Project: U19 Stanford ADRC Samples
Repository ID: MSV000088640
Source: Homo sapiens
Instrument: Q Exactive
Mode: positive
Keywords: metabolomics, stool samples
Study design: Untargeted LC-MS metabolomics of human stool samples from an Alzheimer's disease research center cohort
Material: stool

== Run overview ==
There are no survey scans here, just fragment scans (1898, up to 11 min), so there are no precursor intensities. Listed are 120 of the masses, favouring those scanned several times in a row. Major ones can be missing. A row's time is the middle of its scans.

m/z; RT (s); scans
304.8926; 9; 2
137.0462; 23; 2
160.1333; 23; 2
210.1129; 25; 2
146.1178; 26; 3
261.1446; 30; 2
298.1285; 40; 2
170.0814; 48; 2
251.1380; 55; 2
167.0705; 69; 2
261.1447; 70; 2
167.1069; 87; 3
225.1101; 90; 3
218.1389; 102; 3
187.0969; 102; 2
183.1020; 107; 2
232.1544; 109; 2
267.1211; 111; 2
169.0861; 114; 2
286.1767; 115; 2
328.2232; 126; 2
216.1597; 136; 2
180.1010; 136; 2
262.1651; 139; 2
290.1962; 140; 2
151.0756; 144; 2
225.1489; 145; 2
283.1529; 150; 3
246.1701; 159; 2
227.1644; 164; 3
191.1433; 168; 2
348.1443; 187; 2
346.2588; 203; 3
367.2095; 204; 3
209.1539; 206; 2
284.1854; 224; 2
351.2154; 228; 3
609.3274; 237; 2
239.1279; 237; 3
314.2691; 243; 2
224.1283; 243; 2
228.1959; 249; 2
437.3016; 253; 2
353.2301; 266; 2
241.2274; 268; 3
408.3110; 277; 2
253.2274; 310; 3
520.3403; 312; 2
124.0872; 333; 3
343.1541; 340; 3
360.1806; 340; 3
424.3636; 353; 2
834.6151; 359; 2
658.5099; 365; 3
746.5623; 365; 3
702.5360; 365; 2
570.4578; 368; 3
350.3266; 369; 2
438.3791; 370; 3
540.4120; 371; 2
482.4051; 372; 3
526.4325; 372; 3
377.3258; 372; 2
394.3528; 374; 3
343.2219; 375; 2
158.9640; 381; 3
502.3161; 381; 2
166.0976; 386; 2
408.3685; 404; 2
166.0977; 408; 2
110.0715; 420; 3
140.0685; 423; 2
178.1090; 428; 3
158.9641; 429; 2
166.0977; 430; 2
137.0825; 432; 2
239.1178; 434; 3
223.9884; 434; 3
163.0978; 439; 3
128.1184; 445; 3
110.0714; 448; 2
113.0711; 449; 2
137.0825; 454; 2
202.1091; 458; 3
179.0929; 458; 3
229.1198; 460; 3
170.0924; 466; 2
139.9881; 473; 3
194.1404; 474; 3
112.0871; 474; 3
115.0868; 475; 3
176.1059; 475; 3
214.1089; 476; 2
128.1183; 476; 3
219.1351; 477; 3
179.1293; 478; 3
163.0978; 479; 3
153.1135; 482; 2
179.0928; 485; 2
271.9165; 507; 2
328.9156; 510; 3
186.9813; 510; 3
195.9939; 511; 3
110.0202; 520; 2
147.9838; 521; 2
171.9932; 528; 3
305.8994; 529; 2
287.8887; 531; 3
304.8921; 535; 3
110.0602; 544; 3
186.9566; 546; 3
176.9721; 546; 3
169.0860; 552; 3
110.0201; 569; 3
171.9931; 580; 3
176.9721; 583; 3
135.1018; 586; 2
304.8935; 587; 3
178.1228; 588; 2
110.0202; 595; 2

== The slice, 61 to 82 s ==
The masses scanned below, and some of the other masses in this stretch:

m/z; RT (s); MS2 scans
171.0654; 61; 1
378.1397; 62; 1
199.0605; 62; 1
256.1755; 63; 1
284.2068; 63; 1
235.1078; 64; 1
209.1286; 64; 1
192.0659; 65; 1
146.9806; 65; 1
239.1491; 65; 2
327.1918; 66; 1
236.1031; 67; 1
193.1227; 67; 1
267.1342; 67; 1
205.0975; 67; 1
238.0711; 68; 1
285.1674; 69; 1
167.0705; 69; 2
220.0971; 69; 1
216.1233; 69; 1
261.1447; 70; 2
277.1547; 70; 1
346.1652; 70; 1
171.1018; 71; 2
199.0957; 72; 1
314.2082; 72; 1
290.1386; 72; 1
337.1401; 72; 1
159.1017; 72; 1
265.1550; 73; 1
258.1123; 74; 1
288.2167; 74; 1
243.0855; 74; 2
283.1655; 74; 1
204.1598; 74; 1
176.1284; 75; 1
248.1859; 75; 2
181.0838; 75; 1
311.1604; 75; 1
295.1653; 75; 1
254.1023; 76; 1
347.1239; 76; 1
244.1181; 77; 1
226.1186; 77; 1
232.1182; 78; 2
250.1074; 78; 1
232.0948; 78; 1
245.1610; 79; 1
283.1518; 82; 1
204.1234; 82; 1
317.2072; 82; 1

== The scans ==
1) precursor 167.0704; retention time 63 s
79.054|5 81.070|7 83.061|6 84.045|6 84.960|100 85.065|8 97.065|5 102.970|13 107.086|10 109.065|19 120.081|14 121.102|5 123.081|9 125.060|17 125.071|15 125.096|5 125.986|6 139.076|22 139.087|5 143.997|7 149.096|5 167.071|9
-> Losses from the precursor: CO to 139.076, C2H2O to 125.060. Fragments with one fitting formula: 125.071 C6H9N2O+, 125.060 C7H9O2+, 107.086 C8H11+, 85.065 C5H9O+, 81.070 C6H9+.

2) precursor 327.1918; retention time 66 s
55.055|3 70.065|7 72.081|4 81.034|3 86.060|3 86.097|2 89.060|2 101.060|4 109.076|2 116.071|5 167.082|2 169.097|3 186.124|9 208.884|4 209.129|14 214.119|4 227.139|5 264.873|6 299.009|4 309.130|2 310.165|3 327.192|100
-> Losses from the precursor: NH3 to 310.165. C16H27N2O5+; most likely C16H26N2O5 as [M+H]+. No structure assigned. A better scan would help confirm this.
Candidates for C16H26N2O5 [M+H]+, with the chance of each:
  CCN(CC)C1C2OCC(O2)C(NCc2ccc(CO)o2)C1O (19%)
  not listed (81%)

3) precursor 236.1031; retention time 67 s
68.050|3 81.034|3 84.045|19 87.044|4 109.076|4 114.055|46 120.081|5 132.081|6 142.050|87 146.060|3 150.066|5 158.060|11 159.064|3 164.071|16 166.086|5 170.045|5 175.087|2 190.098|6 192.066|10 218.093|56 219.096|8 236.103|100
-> The ion is C11H14N3O3+.

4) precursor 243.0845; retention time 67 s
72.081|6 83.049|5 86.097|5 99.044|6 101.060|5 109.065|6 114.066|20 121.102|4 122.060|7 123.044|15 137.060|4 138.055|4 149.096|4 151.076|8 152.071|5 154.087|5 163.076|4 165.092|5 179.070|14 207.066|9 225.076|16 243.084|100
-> Ion formula probably C10H12N4NaO2+. This ion alone may not settle the call.

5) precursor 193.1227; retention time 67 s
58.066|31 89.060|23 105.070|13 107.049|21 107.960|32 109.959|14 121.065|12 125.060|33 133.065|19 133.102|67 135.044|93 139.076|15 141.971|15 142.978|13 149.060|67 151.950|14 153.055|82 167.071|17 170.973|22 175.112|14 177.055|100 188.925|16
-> Losses from the precursor: H2O to 175.112, C2H4O2 to 133.102, C5H8 to 125.060. Assigned product ions: 149.060 C9H9O2+, 135.044 C8H7O2+, 133.102 C10H13+. C12H17O2+; most likely C12H16O2 as [M+H]+. No structure assigned.

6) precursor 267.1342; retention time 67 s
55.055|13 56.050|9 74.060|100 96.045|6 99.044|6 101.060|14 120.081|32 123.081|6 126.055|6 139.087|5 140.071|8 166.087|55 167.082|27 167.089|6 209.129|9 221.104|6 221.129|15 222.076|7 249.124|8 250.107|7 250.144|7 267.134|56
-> Fragments: 249.124 C13H17N2O3+, 221.129 C12H17N2O2+, 166.087 C9H12NO2+, 120.081 C8H10N+, 74.060 C3H8NO+, 56.050 C3H6N+. Formula C13H18N2O4, ion [M+H]+. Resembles H-Thr-Phe-OH (CC(O)C(N)C(=O)NC(Cc1ccccc1)C(=O)O) but not peak for peak; possibly an isomer. Class: Carboxylic acids and derivatives.

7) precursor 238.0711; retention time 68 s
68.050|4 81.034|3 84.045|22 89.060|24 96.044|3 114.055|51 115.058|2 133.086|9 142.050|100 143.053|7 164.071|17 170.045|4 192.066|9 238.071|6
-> Losses from the precursor: C2H2O3 to 164.071. Tentatively O=C(CN1C(=O)CCC1C(=O)O)c1ccco1 (C11H11NO5, [M+H]+). Likely class: Carboxylic acids and derivatives.
Candidates for C11H11NO5 [M+H]+, with the chance of each:
  O=C(CN1C(=O)CCC1C(=O)O)c1ccco1 (69%)
  not listed (31%)

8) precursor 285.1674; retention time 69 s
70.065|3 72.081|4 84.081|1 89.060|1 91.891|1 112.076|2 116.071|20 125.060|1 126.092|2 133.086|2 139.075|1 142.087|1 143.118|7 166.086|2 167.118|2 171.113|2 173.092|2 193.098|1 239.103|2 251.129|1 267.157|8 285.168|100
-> Losses from the precursor: H2O to 267.157. Fragments with one fitting formula: 143.118 C7H15N2O+, 133.086 C6H13O3+, 126.092 C7H12NO+, 72.081 C4H10N+, 70.065 C4H8N+. Often a marker: 70.065 (proline immonium); isomers are possible. Tentative formulas, best first: C11H21N6O3+ 0.84. If right, neutral C11H20N6O3, [M+H]+.

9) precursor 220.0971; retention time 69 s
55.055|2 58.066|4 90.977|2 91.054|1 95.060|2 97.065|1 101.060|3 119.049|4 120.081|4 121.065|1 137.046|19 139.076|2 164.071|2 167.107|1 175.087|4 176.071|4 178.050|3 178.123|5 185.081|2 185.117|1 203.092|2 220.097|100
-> Losses from the precursor: C3H6 to 178.050. Ion formula probably C12H14NO3+. A better scan would help confirm this.

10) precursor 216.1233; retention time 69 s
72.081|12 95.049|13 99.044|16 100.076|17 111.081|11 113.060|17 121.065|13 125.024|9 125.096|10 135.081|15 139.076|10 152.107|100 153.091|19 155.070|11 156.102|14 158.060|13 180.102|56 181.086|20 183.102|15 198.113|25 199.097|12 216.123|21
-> Losses from the precursor: H2O to 198.113, H2O + NH3 to 181.086, 2 H2O to 180.102, CH2O2 + H2O to 152.107. Tentatively 3-methyl-2-(4-oxopentanoylamino)butanoic acid, CC(=O)CCC(=O)NC(C(=O)O)C(C)C (C10H17NO4, [M+H]+).
Candidates for C10H17NO4 [M+H]+, with the chance of each:
  3-methyl-2-(4-oxopentanoylamino)butanoic acid, CC(=O)CCC(=O)NC(C(=O)O)C(C)C (64%)
  not listed (36%)

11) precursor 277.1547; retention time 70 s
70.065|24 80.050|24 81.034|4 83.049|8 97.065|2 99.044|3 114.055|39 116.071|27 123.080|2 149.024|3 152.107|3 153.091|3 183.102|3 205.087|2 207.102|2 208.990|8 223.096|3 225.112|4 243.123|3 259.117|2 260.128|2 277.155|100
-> Tentatively O=C(O)C1CCCN1C(=O)CCCC[n+]1ccccc1 (C15H21N2O3, [M]+). Likely class: Carboxylic acids and derivatives.
Candidates for C15H21N2O3 [M]+, with the chance of each:
  O=C(O)C1CCCN1C(=O)CCCC[n+]1ccccc1 (67%)
  not listed (33%)

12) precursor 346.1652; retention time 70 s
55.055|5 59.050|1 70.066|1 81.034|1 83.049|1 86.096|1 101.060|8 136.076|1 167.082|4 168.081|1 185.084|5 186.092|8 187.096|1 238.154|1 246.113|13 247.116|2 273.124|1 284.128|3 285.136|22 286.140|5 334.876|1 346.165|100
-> Ion formula probably C19H24NO5+. A better scan would help confirm this.

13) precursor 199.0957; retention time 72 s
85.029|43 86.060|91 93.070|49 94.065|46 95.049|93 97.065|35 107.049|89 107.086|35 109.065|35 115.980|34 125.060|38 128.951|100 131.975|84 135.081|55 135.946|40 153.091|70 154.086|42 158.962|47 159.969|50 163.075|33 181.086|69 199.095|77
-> Losses from the precursor: H2O to 181.086, 2 H2O to 163.075, CH2O2 to 153.091, CH2O2 + H2O to 135.081. Fragments with one fitting formula: 135.081 C9H11O+, 125.060 C7H9O2+, 94.065 C6H8N+, 93.070 C7H9+, 85.029 C4H5O2+.

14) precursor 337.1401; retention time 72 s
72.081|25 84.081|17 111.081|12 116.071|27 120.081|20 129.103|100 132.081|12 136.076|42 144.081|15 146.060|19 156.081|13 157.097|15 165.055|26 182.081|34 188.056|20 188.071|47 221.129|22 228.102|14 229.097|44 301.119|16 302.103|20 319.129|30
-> Losses from the precursor: H2O to 319.129, H2O + NH3 to 302.103, 2 H2O to 301.119. C16H21N2O6+; most likely C16H20N2O6 as [M+H]+. No structure assigned. A better scan would help confirm this.
Candidates for C16H20N2O6 [M+H]+, with the chance of each:
  NC(Cc1cn(C2OCC(O)C(O)C2O)c2ccccc12)C(=O)O (7%)
  NC(Cc1c(C2OCC(O)C(O)C2O)[nH]c2ccccc12)C(=O)O (6%)
  NC(Cc1cn(C2OC(CO)C(O)C2O)c2ccccc12)C(=O)O (in silico) (4%)
  O=C(O)C1Cc2c([nH]c3ccccc23)C(C(O)C(O)C(O)CO)N1 (4%)
  not listed (79%)

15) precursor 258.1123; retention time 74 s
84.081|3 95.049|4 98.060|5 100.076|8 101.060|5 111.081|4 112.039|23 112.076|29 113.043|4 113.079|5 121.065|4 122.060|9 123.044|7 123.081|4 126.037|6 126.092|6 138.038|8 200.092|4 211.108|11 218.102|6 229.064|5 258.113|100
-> Peaks explained: 112.076 C6H10NO+, 112.039 C5H6NO2+. Ion formula probably C15H16NO3+.

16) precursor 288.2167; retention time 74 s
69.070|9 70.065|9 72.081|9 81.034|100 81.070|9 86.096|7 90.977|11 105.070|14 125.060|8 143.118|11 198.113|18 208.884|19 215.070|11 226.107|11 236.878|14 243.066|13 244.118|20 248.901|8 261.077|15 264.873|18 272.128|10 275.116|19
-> Ion formula probably C15H30NO4+.

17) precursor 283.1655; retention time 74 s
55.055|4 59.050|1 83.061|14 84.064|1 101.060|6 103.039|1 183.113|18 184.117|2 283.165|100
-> Ion formula probably C14H23N2O4+.
Candidates for C14H23N2O4 [M]+, with the chance of each:
  Cc1n(CCCCC(=O)O)cc[n+]1CCCCC(=O)O (in silico) (16%)
  not listed (84%)

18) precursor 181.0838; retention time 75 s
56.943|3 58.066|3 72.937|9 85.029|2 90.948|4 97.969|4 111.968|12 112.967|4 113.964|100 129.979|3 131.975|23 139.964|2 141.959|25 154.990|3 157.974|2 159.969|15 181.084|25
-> The ion is C8H14NaO3+. This ion alone may not settle the call. Some main peaks are unassigned, so the spectrum may be mixed.

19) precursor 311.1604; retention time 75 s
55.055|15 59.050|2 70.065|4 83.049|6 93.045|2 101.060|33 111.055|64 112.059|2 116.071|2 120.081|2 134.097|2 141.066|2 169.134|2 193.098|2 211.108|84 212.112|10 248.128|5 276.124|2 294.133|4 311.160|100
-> The ion is C15H23N2O5+. Likely class: Carboxylic acids and derivatives. A better scan would help confirm this.

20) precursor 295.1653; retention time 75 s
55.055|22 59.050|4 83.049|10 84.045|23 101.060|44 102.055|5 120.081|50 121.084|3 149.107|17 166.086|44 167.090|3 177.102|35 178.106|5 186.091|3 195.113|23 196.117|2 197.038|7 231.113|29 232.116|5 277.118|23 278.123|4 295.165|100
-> Losses from the precursor: C6H10O4 to 149.107. C15H23N2O4+; most likely C15H22N2O4 as [M+H]+. No structure assigned. Likely class: Carboxylic acids and derivatives. A better scan would help confirm this.
Candidates for C15H22N2O4 [M+H]+, with the chance of each:
  Ile-Tyr, CCC(C)C(N)C(=O)NC(Cc1ccc(O)cc1)C(=O)O (6%)
  H-Leu-Tyr-OH, CC(C)CC(N)C(=O)NC(Cc1ccc(O)cc1)C(=O)O (4%)
  not listed (90%)

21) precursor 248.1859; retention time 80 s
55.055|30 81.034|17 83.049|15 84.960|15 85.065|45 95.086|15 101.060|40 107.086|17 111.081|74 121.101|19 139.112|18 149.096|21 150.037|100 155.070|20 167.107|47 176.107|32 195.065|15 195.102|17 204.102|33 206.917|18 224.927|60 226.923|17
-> C12H26NO4+; most likely C12H22O4 as [M+NH4]+. No structure assigned.

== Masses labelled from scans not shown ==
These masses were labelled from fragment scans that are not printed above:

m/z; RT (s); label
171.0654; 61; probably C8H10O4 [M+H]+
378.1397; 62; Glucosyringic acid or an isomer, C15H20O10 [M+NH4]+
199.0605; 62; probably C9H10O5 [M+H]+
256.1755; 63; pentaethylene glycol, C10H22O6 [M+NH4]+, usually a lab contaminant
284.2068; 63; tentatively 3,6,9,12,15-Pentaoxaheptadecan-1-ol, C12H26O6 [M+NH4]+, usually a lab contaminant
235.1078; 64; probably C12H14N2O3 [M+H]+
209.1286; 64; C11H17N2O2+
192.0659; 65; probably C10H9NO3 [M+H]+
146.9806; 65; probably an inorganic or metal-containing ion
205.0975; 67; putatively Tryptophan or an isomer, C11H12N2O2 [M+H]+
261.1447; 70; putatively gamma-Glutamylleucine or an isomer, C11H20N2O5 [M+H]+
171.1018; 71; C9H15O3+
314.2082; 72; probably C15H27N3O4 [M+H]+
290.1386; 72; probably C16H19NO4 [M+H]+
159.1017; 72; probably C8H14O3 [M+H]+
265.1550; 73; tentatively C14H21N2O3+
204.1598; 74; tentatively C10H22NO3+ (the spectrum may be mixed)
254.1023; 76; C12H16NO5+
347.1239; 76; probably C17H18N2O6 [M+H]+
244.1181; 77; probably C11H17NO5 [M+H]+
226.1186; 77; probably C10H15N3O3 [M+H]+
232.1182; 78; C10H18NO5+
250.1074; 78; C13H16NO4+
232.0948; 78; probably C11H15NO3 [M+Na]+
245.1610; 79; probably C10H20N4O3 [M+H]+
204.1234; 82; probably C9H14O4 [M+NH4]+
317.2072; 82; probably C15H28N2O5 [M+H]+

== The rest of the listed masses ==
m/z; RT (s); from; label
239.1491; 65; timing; probably [M+H]+ of the molecule that gives 256.1755 (pentaethylene glycol), usually a lab contaminant
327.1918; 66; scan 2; probably C16H26N2O5 [M+H]+
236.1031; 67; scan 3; C11H14N3O3+
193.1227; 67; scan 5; probably C12H16O2 [M+H]+
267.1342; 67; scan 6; tentatively H-Thr-Phe-OH or an isomer, C13H18N2O4 [M+H]+
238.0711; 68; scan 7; tentatively O=C(CN1C(=O)CCC1C(=O)O)c1ccco1, C11H11NO5 [M+H]+
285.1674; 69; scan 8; unlabelled
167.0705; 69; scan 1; unlabelled
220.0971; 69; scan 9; tentatively C12H14NO3+
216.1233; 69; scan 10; tentatively 3-methyl-2-(4-oxopentanoylamino)butanoic acid, C10H17NO4 [M+H]+
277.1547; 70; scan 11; tentatively O=C(O)C1CCCN1C(=O)CCCC[n+]1ccccc1, C15H21N2O3 [M]+
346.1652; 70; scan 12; tentatively C19H24NO5+
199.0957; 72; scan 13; unlabelled
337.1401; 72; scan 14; probably C16H20N2O6 [M+H]+
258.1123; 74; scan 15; tentatively C15H16NO3+
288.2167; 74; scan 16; tentatively C15H30NO4+
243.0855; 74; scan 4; tentatively C10H12N4NaO2+
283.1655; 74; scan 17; tentatively C14H23N2O4+
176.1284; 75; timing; probably [M+NH4]+ of the molecule that gives 159.1017 (C8H14O3)
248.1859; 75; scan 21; probably C12H22O4 [M+NH4]+
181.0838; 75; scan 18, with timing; probably [M+Na]+ of the molecule that gives 159.1017 (C8H14O3)
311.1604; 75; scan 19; probably C15H23N2O5+
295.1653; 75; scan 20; probably C15H22N2O4 [M+H]+
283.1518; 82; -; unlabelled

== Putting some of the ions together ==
- At 63 s, 2 masses probably come from one molecule, pentaethylene glycol (C10H22O6), usually a lab contaminant: 256.1755 [M+NH4]+ and 239.1491 [M+H]+.
- At 72 s, 3 masses probably come from one molecule, C8H14O3: 159.1017 [M+H]+, 181.0838 [M+Na]+ and 176.1284 [M+NH4]+.